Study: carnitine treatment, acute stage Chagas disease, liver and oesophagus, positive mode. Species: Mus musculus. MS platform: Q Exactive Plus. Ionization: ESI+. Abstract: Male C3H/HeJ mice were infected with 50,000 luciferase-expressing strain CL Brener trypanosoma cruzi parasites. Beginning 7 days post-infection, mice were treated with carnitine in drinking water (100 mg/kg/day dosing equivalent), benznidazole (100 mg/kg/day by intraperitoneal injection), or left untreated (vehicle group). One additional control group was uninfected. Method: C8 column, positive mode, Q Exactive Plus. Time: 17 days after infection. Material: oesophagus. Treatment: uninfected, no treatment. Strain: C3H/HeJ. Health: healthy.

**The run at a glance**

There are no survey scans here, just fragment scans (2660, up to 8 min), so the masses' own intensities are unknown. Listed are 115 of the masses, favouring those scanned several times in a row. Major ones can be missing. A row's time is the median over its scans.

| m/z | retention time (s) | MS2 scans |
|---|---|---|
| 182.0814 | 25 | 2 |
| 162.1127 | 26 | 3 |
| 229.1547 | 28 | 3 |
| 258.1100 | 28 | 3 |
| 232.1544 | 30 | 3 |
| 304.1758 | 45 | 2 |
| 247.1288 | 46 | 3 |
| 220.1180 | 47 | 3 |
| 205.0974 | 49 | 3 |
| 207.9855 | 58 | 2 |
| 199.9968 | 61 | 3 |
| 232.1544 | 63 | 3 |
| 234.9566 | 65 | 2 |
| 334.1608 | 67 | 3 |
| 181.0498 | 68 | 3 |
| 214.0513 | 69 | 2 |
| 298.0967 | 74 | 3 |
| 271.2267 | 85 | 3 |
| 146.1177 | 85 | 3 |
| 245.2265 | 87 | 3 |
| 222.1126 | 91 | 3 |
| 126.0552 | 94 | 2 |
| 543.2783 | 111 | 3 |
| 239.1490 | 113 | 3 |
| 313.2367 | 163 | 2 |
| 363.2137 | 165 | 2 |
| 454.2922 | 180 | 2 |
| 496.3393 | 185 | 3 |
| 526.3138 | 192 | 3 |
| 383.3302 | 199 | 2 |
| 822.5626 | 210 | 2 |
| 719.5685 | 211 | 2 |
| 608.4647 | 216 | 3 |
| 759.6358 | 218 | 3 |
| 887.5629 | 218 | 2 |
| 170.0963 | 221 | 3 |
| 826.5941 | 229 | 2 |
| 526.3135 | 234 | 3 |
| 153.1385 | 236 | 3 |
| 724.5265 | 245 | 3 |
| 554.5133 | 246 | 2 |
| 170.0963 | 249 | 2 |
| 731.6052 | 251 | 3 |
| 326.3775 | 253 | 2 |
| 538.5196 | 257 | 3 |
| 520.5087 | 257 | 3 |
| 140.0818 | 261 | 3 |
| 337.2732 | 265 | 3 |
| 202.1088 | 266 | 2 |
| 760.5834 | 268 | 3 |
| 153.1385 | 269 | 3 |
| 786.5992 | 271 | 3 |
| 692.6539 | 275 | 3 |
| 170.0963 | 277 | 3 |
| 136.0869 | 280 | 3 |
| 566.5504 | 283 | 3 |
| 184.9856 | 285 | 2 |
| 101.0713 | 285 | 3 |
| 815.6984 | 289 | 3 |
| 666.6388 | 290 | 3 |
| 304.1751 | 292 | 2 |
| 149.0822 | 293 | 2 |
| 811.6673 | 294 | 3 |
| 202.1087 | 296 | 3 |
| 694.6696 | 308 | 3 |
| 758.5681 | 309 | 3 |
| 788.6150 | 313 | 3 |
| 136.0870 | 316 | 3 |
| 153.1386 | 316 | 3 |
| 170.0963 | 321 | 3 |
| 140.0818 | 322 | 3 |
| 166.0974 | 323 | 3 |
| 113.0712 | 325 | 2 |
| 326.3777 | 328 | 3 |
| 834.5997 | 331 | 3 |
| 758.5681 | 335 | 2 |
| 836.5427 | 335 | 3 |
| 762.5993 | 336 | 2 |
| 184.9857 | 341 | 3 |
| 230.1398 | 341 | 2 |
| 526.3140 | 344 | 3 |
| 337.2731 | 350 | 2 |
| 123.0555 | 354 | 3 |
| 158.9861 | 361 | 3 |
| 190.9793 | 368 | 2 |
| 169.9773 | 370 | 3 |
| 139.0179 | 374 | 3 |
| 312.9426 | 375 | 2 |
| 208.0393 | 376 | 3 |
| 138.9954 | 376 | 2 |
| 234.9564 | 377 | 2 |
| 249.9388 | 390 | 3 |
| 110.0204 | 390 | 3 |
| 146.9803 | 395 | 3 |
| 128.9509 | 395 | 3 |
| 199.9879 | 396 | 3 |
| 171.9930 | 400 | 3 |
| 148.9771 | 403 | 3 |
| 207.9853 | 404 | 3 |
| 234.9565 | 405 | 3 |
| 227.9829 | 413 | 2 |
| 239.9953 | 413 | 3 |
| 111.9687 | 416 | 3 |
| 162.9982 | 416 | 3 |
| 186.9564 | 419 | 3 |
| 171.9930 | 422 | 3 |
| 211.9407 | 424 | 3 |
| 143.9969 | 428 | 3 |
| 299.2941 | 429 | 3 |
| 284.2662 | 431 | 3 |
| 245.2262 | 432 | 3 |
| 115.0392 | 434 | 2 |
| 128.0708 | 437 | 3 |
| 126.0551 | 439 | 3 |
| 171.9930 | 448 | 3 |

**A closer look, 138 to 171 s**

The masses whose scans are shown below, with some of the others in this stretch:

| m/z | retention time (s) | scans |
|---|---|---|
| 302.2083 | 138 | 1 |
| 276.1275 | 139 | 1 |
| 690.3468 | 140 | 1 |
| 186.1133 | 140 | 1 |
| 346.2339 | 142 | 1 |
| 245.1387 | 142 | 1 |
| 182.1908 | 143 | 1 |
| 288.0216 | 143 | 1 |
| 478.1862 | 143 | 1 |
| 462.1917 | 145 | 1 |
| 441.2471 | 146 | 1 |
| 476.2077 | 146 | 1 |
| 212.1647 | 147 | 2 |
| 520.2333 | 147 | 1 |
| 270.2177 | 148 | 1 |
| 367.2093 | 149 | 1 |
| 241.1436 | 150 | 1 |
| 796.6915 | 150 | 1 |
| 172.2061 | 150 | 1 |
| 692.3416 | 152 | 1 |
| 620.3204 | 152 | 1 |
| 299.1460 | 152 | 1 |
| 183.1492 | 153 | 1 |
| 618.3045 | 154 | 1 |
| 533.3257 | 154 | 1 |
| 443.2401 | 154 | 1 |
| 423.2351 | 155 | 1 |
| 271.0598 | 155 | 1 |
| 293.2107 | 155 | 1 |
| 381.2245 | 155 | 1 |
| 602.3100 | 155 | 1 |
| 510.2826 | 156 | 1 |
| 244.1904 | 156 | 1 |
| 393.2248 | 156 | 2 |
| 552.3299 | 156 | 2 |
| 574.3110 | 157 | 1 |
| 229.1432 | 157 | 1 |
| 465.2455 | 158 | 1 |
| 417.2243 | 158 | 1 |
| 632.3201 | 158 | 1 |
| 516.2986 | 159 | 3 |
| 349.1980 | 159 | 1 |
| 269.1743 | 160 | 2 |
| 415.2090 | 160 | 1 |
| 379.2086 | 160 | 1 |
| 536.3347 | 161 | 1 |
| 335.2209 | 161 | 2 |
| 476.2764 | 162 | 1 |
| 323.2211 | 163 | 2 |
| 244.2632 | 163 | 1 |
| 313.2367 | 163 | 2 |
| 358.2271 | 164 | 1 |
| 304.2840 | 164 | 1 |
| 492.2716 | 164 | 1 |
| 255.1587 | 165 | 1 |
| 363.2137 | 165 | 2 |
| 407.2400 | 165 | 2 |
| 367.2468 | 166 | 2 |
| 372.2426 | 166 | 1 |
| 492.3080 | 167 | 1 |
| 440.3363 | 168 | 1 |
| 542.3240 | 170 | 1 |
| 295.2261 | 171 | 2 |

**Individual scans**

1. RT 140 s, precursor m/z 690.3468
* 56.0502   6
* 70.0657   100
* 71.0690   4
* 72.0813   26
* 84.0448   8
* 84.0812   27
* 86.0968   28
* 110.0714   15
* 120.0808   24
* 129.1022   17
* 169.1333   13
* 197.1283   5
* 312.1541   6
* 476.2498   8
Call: By mass alone: 120.0808 C8H10N+, 110.0714 C5H8N3+, 86.0968 C5H12N+, 84.0812 C5H10N+, 84.0448 C4H6NO+, 72.0813 C4H10N+, 70.0657 C4H8N+, 56.0502 C3H6N+. Commonly read as 120.0808 (phenylalanine immonium), 86.0968 (leucine or isoleucine immonium), 84.0812 (lysine or pipecolate immonium), though other structures fit. No formula scored well. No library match.

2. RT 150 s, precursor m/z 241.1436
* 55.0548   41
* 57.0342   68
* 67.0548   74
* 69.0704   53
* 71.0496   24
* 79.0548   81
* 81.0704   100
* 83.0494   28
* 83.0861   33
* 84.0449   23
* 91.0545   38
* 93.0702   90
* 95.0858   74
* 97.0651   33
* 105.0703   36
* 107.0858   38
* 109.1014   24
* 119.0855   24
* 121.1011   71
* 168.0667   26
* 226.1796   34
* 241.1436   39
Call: Mass differences fit C5H8O4 to 109.1014, C6H10O4 to 95.0858. By mass alone: 121.1011 C9H13+, 119.0855 C9H11+, 109.1014 C8H13+, 107.0858 C8H11+, 105.0703 C8H9+, 97.0651 C6H9O+, 95.0858 C7H11+, 93.0702 C7H9+, 91.0545 C7H7+, 83.0861 C6H11+, 83.0494 C5H7O+, 81.0704 C6H9+, 79.0548 C6H7+, 71.0496 C4H7O+, 69.0704 C5H9+, 67.0548 C5H7+, 57.0342 C3H5O+, 55.0548 C4H7+. Commonly read as 91.0545 (benzyl or tropylium), though other structures fit. No formula scored well. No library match.

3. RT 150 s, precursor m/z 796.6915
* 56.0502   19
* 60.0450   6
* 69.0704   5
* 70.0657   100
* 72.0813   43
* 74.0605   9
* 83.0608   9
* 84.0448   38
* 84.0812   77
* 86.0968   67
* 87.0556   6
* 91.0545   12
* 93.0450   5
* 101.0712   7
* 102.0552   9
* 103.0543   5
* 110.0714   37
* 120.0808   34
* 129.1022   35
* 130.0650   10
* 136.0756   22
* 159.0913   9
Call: By mass alone: 130.0650 C9H8N+, 120.0808 C8H10N+, 110.0714 C5H8N3+, 103.0543 C8H7+, 102.0552 C4H8NO2+, 101.0712 C4H9N2O+, 93.0450 C5H5N2+, 91.0545 C7H7+, 87.0556 C3H7N2O+, 86.0968 C5H12N+, 84.0812 C5H10N+, 84.0448 C4H6NO+, 83.0608 C4H7N2+, 74.0605 C3H8NO+, 72.0813 C4H10N+, 70.0657 C4H8N+, 69.0704 C5H9+, 60.0450 C2H6NO+, 56.0502 C3H6N+. Commonly read as 120.0808 (phenylalanine immonium), 110.0714 (histidine immonium), 86.0968 (leucine or isoleucine immonium), though other structures fit. No formula scored well. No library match.

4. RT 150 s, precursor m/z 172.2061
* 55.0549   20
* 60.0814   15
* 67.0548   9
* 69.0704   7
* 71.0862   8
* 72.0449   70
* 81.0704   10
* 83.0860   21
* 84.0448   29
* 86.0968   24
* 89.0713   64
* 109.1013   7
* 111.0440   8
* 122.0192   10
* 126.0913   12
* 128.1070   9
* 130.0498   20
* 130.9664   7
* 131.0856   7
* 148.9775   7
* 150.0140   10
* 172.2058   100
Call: C11H26N+; most likely C11H25N as [M+H]+. No structure assigned.

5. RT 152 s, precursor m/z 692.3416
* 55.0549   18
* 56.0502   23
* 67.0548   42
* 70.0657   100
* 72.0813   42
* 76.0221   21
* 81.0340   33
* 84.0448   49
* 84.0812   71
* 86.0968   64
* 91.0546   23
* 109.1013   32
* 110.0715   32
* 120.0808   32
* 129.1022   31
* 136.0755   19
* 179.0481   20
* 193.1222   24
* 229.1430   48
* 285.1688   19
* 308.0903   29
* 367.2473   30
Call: By mass alone: 120.0808 C8H10N+, 110.0715 C5H8N3+, 109.1013 C8H13+, 91.0546 C7H7+, 86.0968 C5H12N+, 84.0812 C5H10N+, 84.0448 C4H6NO+, 81.0340 C5H5O+, 72.0813 C4H10N+, 70.0657 C4H8N+, 67.0548 C5H7+, 56.0502 C3H6N+, 55.0549 C4H7+. Commonly read as 120.0808 (phenylalanine immonium), 110.0715 (histidine immonium), 91.0546 (benzyl or tropylium), though other structures fit. No formula scored well. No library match.

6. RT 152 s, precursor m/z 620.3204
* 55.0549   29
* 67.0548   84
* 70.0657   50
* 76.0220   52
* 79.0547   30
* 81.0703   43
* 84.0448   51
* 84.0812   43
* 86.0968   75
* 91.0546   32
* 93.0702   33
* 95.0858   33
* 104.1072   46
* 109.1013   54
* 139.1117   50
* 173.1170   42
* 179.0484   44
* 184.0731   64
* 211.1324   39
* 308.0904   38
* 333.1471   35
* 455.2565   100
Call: By mass alone: 109.1013 C8H13+, 104.1072 C5H14NO+, 95.0858 C7H11+, 93.0702 C7H9+, 91.0546 C7H7+, 86.0968 C5H12N+, 84.0812 C5H10N+, 84.0448 C4H6NO+, 81.0703 C6H9+, 79.0547 C6H7+, 70.0657 C4H8N+, 67.0548 C5H7+, 55.0549 C4H7+. Commonly read as 104.1072 (choline), 91.0546 (benzyl or tropylium), 84.0812 (lysine or pipecolate immonium), though other structures fit. No formula scored well. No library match.

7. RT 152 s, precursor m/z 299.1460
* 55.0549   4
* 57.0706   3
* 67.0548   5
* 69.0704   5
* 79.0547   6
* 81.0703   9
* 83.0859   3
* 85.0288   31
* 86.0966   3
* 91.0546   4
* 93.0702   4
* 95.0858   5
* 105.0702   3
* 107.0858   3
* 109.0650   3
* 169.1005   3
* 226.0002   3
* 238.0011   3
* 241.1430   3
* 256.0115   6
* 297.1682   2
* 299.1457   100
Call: Ion formula probably C13H24NaO6+. Another ion of the same compound would help confirm this. (p = 0.60).
Assigned peaks: 55.0549: C4H7+; 57.0706: C4H9+; 67.0548: C5H7+; 69.0704: C5H9+; 79.0547: C6H7+; 81.0703: C6H9+; 83.0859: C6H11+; 85.0288: C4H5O2+; 91.0546: C7H7+; 93.0702: C7H9+; 95.0858: C7H11+; 105.0702: C8H9+; 107.0858: C8H11+; 109.0650: C7H9O+; 241.1430: C13H21O4+; 299.1457: precursor

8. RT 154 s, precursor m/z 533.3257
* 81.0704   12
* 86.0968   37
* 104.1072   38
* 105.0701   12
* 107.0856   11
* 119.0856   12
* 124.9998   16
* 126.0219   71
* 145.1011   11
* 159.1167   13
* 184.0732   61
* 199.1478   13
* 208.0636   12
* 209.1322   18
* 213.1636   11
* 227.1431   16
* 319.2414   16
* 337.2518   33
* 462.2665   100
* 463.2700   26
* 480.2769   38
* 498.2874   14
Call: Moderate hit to Taurocholic acid, CC(CCC(=O)NCCS(=O)(=O)O)C1CCC2C3C(O)CC4CC(O)CCC4(C)C3CC(O)C12C; C26H45NO7S as [M+NH4]+. The formula is firmer than the structure. Compound class: Lipids and lipid-like molecules / Steroids and steroid derivatives.
Assigned peaks: 81.0704: C6H9+; 105.0701: C8H9+; 107.0856: C8H11+; 119.0856: C9H11+; 126.0219: C2H8NO3S+; 145.1011: C11H13+; 159.1167: C12H15+; 199.1478: C15H19+; 213.1636: C16H21+; 227.1431: C16H19O+; 337.2518: C16H37N2O3S+; 462.2665: C26H40NO4S+; 480.2769: C26H42NO5S+ (2 H2O + NH3 lost); 498.2874: C26H44NO6S+ (H2O + NH3 lost)

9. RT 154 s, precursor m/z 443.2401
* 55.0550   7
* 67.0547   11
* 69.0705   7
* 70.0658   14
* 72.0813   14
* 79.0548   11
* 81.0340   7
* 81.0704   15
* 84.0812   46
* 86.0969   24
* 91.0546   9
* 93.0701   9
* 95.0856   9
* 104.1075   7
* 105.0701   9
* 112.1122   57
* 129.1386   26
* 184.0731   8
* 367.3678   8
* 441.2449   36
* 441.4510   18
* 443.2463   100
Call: By mass alone: 129.1386 C7H17N2+, 112.1122 C7H14N+, 105.0701 C8H9+, 104.1075 C5H14NO+, 95.0856 C7H11+, 93.0701 C7H9+, 91.0546 C7H7+, 86.0969 C5H12N+, 84.0812 C5H10N+, 81.0704 C6H9+, 81.0340 C5H5O+, 79.0548 C6H7+, 72.0813 C4H10N+, 70.0658 C4H8N+, 69.0705 C5H9+, 67.0547 C5H7+, 55.0550 C4H7+. Commonly read as 91.0546 (benzyl or tropylium), 84.0812 (lysine or pipecolate immonium), 70.0658 (proline immonium), though other structures fit. No formula scored well. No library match.

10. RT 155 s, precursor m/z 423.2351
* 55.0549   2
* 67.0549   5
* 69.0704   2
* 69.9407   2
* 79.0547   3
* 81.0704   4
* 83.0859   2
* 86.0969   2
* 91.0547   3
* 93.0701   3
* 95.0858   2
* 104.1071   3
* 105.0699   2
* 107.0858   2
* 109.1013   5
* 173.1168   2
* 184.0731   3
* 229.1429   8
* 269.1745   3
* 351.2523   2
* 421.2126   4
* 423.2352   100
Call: By mass alone: 109.1013 C8H13+, 107.0858 C8H11+, 105.0699 C8H9+, 104.1071 C5H14NO+, 95.0858 C7H11+, 93.0701 C7H9+, 91.0547 C7H7+, 86.0969 C5H12N+, 83.0859 C6H11+, 81.0704 C6H9+, 79.0547 C6H7+, 69.0704 C5H9+, 67.0549 C5H7+, 55.0549 C4H7+. Commonly read as 104.1071 (choline), 91.0547 (benzyl or tropylium), though other structures fit. No formula scored well. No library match.

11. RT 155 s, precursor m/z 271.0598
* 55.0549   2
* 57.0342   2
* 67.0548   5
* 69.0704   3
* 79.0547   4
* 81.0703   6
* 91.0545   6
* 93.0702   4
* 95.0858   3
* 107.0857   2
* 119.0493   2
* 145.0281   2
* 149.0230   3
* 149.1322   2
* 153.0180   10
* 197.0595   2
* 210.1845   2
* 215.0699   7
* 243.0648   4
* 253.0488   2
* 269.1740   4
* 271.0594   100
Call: Ion formula C15H11O5+; adduct and structure open.

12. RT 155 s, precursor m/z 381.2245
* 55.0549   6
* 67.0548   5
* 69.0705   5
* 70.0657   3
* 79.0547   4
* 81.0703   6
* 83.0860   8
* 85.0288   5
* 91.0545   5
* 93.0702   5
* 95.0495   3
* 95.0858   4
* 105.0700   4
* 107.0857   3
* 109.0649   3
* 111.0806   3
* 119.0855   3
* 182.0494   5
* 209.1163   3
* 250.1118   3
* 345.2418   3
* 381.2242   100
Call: By mass alone: 119.0855 C9H11+, 111.0806 C7H11O+, 109.0649 C7H9O+, 107.0857 C8H11+, 105.0700 C8H9+, 95.0858 C7H11+, 95.0495 C6H7O+, 93.0702 C7H9+, 91.0545 C7H7+, 85.0288 C4H5O2+, 83.0860 C6H11+, 81.0703 C6H9+, 79.0547 C6H7+, 70.0657 C4H8N+, 69.0705 C5H9+, 67.0548 C5H7+, 55.0549 C4H7+. Commonly read as 91.0545 (benzyl or tropylium), 70.0657 (proline immonium), though other structures fit. No formula scored well. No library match.

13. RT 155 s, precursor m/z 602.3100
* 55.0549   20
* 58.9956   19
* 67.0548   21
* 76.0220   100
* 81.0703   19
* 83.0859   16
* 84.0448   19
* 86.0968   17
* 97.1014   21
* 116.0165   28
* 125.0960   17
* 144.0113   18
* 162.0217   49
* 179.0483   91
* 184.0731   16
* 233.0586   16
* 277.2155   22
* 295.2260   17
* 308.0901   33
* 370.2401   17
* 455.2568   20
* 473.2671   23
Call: C28H48N3O9S+; most likely C28H47N3O9S as [M+H]+. No structure assigned. (p = 0.82). Likely class: Carboxylic acids and derivatives.
Assigned peaks: 55.0549: C4H7+; 58.9956: C2H3S+; 67.0548: C5H7+; 76.0220: C2H6NS+; 81.0703: C6H9+; 83.0859: C6H11+; 84.0448: C4H6NO+; 86.0968: C5H12N+; 97.1014: C7H13+; 116.0165: C4H6NOS+; 125.0960: C8H13O+; 144.0113: C5H6NO2S+; 277.2155: C16H27N3O+•; 295.2260: C16H29N3O2+•; 308.0901: C15H16O7+•; 370.2401: C23H32NO3+

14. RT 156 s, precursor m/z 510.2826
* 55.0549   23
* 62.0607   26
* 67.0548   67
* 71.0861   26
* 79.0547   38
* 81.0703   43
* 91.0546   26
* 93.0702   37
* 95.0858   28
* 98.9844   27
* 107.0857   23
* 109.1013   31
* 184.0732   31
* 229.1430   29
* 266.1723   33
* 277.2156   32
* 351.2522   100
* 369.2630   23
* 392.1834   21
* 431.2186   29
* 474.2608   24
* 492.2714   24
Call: Tentative formulas, best first: C23H45NO9P+ 0.82; C28H41NNaO6+ 0.15. If right, neutral C23H44NO9P, [M+H]+. Under C23H45NO9P+: assigned ions: 492.2714 C23H43NO8P+, 474.2608 C23H41NO7P+, 431.2186 C21H36O7P+, 392.1834 C17H31NO7P+, 369.2630 C21H37O5+, 351.2522 C21H35O4+, 277.2156 C18H29O2+, 229.1430 C12H21O4+, 184.0732 C5H15NO4P+, 109.1013 C8H13+, 107.0857 C8H11+, 98.9844 H4O4P+, 95.0858 C7H11+, 93.0702 C7H9+, 91.0546 C7H7+, 81.0703 C6H9+, 79.0547 C6H7+, 71.0861 C5H11+, 67.0548 C5H7+, 62.0607 C2H8NO+, 55.0549 C4H7+. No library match.

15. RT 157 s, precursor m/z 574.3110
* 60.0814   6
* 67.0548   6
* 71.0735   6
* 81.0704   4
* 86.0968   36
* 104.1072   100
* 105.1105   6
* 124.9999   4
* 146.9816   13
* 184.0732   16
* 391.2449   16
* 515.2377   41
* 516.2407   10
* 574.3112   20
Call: Tentatively the lipid LPC 18:2;O2 (C26H50NO9P, [M+Na]+). A better scan would help confirm this. (p = 0.74).
Assigned peaks: 60.0814: C3H10N+; 67.0548: C5H7+; 81.0704: C6H9+; 86.0968: C5H12N+; 104.1072: C5H14NO+; 146.9816: C2H5NaO4P+; 391.2449: C21H36NaO5+; 515.2377: C23H41NaO9P+ (C3H9N lost); 574.3112: precursor

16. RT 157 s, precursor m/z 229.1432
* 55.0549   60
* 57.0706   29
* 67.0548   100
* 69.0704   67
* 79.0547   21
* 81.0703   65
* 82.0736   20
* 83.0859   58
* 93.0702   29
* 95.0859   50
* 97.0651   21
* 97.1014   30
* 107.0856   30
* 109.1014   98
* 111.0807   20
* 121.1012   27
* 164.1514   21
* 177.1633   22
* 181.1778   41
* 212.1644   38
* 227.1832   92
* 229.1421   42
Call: C12H21O4+; most likely C12H20O4 as [M+H]+. No structure assigned. A better scan would help confirm this. (p = 0.84).
Assigned peaks: 55.0549: C4H7+; 57.0706: C4H9+; 67.0548: C5H7+; 69.0704: C5H9+; 79.0547: C6H7+; 81.0703: C6H9+; 83.0859: C6H11+; 93.0702: C7H9+; 95.0859: C7H11+; 97.0651: C6H9O+; 97.1014: C7H13+; 107.0856: C8H11+; 109.1014: C8H13+; 111.0807: C7H11O+; 121.1012: C9H13+; 229.1421: precursor

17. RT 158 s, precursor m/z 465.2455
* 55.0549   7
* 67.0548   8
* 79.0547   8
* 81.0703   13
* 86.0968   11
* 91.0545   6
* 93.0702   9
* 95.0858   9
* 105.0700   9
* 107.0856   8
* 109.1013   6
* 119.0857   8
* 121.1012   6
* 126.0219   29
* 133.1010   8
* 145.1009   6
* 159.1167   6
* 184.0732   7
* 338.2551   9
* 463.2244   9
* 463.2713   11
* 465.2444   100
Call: By mass alone: 159.1167 C12H15+, 145.1009 C11H13+, 133.1010 C10H13+, 121.1012 C9H13+, 119.0857 C9H11+, 109.1013 C8H13+, 107.0856 C8H11+, 105.0700 C8H9+, 95.0858 C7H11+, 93.0702 C7H9+, 91.0545 C7H7+, 86.0968 C5H12N+, 81.0703 C6H9+, 79.0547 C6H7+, 67.0548 C5H7+, 55.0549 C4H7+. Commonly read as 91.0545 (benzyl or tropylium), though other structures fit. No formula scored well. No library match.

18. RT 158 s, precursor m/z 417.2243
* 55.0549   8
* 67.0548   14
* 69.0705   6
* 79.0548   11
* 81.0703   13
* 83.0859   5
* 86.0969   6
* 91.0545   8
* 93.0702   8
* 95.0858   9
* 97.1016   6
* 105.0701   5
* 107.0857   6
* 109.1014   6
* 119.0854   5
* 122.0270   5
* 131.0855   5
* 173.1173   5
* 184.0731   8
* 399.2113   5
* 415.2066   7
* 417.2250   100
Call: By mass alone: 131.0855 C10H11+, 119.0854 C9H11+, 109.1014 C8H13+, 107.0857 C8H11+, 105.0701 C8H9+, 97.1016 C7H13+, 95.0858 C7H11+, 93.0702 C7H9+, 91.0545 C7H7+, 86.0969 C5H12N+, 83.0859 C6H11+, 81.0703 C6H9+, 79.0548 C6H7+, 69.0705 C5H9+, 67.0548 C5H7+, 55.0549 C4H7+. Commonly read as 91.0545 (benzyl or tropylium), though other structures fit. Tentative formulas, best first: C19H33N2O8+ 0.22. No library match.

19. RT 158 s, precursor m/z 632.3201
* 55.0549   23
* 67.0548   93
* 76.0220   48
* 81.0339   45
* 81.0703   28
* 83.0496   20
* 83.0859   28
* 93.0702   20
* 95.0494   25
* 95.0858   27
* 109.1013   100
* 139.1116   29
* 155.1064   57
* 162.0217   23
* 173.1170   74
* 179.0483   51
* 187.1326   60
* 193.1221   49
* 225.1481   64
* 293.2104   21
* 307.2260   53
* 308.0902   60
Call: Ion formula probably C29H50N3O10S+. (p = 0.72).
Assigned peaks: 55.0549: C4H7+; 67.0548: C5H7+; 76.0220: C2H6NS+; 81.0339: C5H5O+; 81.0703: C6H9+; 83.0496: C5H7O+; 83.0859: C6H11+; 93.0702: C7H9+; 95.0494: C6H7O+; 95.0858: C7H11+; 109.1013: C8H13+; 139.1116: C9H15O+; 155.1064: C9H15O2+; 173.1170: C9H17O3+; 187.1326: C10H19O3+; 193.1221: C12H17O2+; 293.2104: C16H27N3O2+•; 307.2260: C17H29N3O2+•; 308.0902: C15H16O7+•

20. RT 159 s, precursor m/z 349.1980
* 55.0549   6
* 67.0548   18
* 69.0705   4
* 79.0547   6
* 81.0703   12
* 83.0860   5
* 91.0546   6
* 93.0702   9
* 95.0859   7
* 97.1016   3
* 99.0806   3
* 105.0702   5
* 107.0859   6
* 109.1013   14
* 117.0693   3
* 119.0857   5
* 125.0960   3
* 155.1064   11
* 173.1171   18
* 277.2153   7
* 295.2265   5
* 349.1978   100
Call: Ion formula probably C18H30NaO5+. (p = 0.67).
Assigned peaks: 55.0549: C4H7+; 67.0548: C5H7+; 69.0705: C5H9+; 79.0547: C6H7+; 81.0703: C6H9+; 83.0860: C6H11+; 91.0546: C7H7+; 93.0702: C7H9+; 95.0859: C7H11+; 97.1016: C7H13+; 99.0806: C6H11O+; 105.0702: C8H9+; 107.0859: C8H11+; 109.1013: C8H13+; 117.0693: C9H9+; 119.0857: C9H11+; 125.0960: C8H13O+; 155.1064: C9H15O2+; 173.1171: C9H17O3+; 277.2153: C16H30NaO2+ (C2O3 lost); 349.1978: precursor

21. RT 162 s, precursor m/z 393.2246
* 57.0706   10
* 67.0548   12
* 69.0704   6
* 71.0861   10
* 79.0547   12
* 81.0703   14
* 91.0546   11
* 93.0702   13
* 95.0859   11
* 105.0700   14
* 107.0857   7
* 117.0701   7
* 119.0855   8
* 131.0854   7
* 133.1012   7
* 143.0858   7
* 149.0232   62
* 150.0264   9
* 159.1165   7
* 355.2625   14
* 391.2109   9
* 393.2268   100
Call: Ion formula probably C20H34NaO6+. (p = 0.50).
Assigned peaks: 57.0706: C4H9+; 67.0548: C5H7+; 69.0704: C5H9+; 71.0861: C5H11+; 79.0547: C6H7+; 81.0703: C6H9+; 91.0546: C7H7+; 93.0702: C7H9+; 95.0859: C7H11+; 105.0700: C8H9+; 107.0857: C8H11+; 117.0701: C9H9+; 119.0855: C9H11+; 131.0854: C10H11+; 133.1012: C10H13+; 143.0858: C11H11+; 149.0232: C8H5O3+; 159.1165: C12H15+; 393.2268: precursor

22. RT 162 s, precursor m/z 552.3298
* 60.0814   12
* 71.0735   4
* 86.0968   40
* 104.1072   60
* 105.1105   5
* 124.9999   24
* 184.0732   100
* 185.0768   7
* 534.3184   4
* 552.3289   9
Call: Comes out with scan 15, and the two masses fit one molecule, C26H50NO9P, as [M+Na]+ there and [M+H]+ here. Tentatively the lipid LPC 18:2;O2 (C26H50NO9P, [M+H]+). (p = 0.89).
Assigned peaks: 60.0814: C3H10N+; 86.0968: C5H12N+; 104.1072: C5H14NO+; 124.9999: C2H6O4P+; 184.0732: C5H15NO4P+; 534.3184: C26H49NO8P+ (H2O lost); 552.3289: precursor

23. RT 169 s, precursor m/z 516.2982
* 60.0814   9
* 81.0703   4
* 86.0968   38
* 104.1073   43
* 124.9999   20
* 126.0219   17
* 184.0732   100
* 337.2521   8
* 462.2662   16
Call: This mass peaks at the same time as that of scan 8, and together they fit one molecule, C26H45NO7S, as [M+NH4]+ there and [M+H]+ here. From this scan alone: By mass alone: 104.1073 C5H14NO+, 86.0968 C5H12N+, 60.0814 C3H10N+. Commonly read as 104.1073 (choline), though other structures fit. No formula scored well. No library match.

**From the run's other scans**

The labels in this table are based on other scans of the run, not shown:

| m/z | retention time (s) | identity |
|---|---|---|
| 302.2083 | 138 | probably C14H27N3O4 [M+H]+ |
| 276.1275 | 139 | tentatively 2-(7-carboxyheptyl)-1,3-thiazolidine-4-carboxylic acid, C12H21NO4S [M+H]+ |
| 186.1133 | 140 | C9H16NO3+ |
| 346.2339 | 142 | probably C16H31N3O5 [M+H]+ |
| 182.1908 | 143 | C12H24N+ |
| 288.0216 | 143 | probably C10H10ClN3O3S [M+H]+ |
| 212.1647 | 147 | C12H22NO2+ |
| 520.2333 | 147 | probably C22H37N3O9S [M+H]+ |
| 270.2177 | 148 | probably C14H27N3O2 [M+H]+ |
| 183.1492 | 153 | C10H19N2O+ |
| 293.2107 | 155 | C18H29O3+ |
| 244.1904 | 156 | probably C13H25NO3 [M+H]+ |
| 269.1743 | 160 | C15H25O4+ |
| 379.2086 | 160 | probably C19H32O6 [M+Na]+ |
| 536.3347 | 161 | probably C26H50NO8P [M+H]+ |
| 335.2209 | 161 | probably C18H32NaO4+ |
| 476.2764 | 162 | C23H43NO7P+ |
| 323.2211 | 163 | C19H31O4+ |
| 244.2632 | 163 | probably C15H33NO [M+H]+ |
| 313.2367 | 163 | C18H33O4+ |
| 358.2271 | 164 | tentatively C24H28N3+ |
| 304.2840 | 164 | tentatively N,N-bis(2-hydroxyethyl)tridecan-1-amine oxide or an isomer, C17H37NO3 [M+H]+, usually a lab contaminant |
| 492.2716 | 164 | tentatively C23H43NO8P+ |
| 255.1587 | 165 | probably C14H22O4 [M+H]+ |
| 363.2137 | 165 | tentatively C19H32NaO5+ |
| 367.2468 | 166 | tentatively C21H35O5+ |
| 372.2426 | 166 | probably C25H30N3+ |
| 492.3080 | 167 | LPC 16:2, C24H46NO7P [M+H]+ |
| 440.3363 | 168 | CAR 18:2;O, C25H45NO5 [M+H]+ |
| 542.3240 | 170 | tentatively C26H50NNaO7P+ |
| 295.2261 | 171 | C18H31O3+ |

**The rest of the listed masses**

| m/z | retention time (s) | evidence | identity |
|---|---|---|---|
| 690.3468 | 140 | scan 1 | unlabelled |
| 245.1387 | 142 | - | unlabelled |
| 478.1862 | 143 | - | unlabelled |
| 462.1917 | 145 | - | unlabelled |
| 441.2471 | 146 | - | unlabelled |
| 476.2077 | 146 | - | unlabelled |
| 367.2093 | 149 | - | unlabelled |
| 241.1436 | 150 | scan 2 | unlabelled |
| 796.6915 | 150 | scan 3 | unlabelled |
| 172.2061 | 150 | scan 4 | probably C11H25N [M+H]+ |
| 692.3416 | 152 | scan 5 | unlabelled |
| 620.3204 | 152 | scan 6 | unlabelled |
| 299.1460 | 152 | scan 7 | tentatively C13H24NaO6+ |
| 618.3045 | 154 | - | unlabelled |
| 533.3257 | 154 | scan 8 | tentatively Taurocholic acid or an isomer, C26H45NO7S [M+NH4]+ |
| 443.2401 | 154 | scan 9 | unlabelled |
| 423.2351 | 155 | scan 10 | unlabelled |
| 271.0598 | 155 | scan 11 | probably C15H11O5+ |
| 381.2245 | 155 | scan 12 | unlabelled |
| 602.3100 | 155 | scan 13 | probably C28H47N3O9S [M+H]+ |
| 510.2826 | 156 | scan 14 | unlabelled |
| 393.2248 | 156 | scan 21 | tentatively C20H34NaO6+ |
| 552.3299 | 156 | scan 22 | tentatively LPC 18:2;O2, C26H50NO9P [M+H]+ |
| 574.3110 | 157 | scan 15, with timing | probably [M+Na]+ of the molecule that gives 552.3299 (tentatively LPC 18:2;O2) |
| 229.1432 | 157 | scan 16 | probably C12H20O4 [M+H]+ |
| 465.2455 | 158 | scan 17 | unlabelled |
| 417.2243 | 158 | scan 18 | unlabelled |
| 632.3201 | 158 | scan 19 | tentatively C29H50N3O10S+ |
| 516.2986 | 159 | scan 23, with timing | probably [M+H]+ of the molecule that gives 533.3257 (tentatively Taurocholic acid or an isomer) |
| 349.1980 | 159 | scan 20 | tentatively C18H30NaO5+ |
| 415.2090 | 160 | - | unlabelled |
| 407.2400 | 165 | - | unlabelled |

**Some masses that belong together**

- At 154 s, 2 masses probably come from one molecule, tentatively Taurocholic acid or an isomer (C26H45NO7S): 533.3257 [M+NH4]+ and 516.2986 [M+H]+.
- At 156 s, 2 masses probably come from one molecule, tentatively LPC 18:2;O2 (C26H50NO9P): 552.3299 [M+H]+ and 574.3110 [M+Na]+.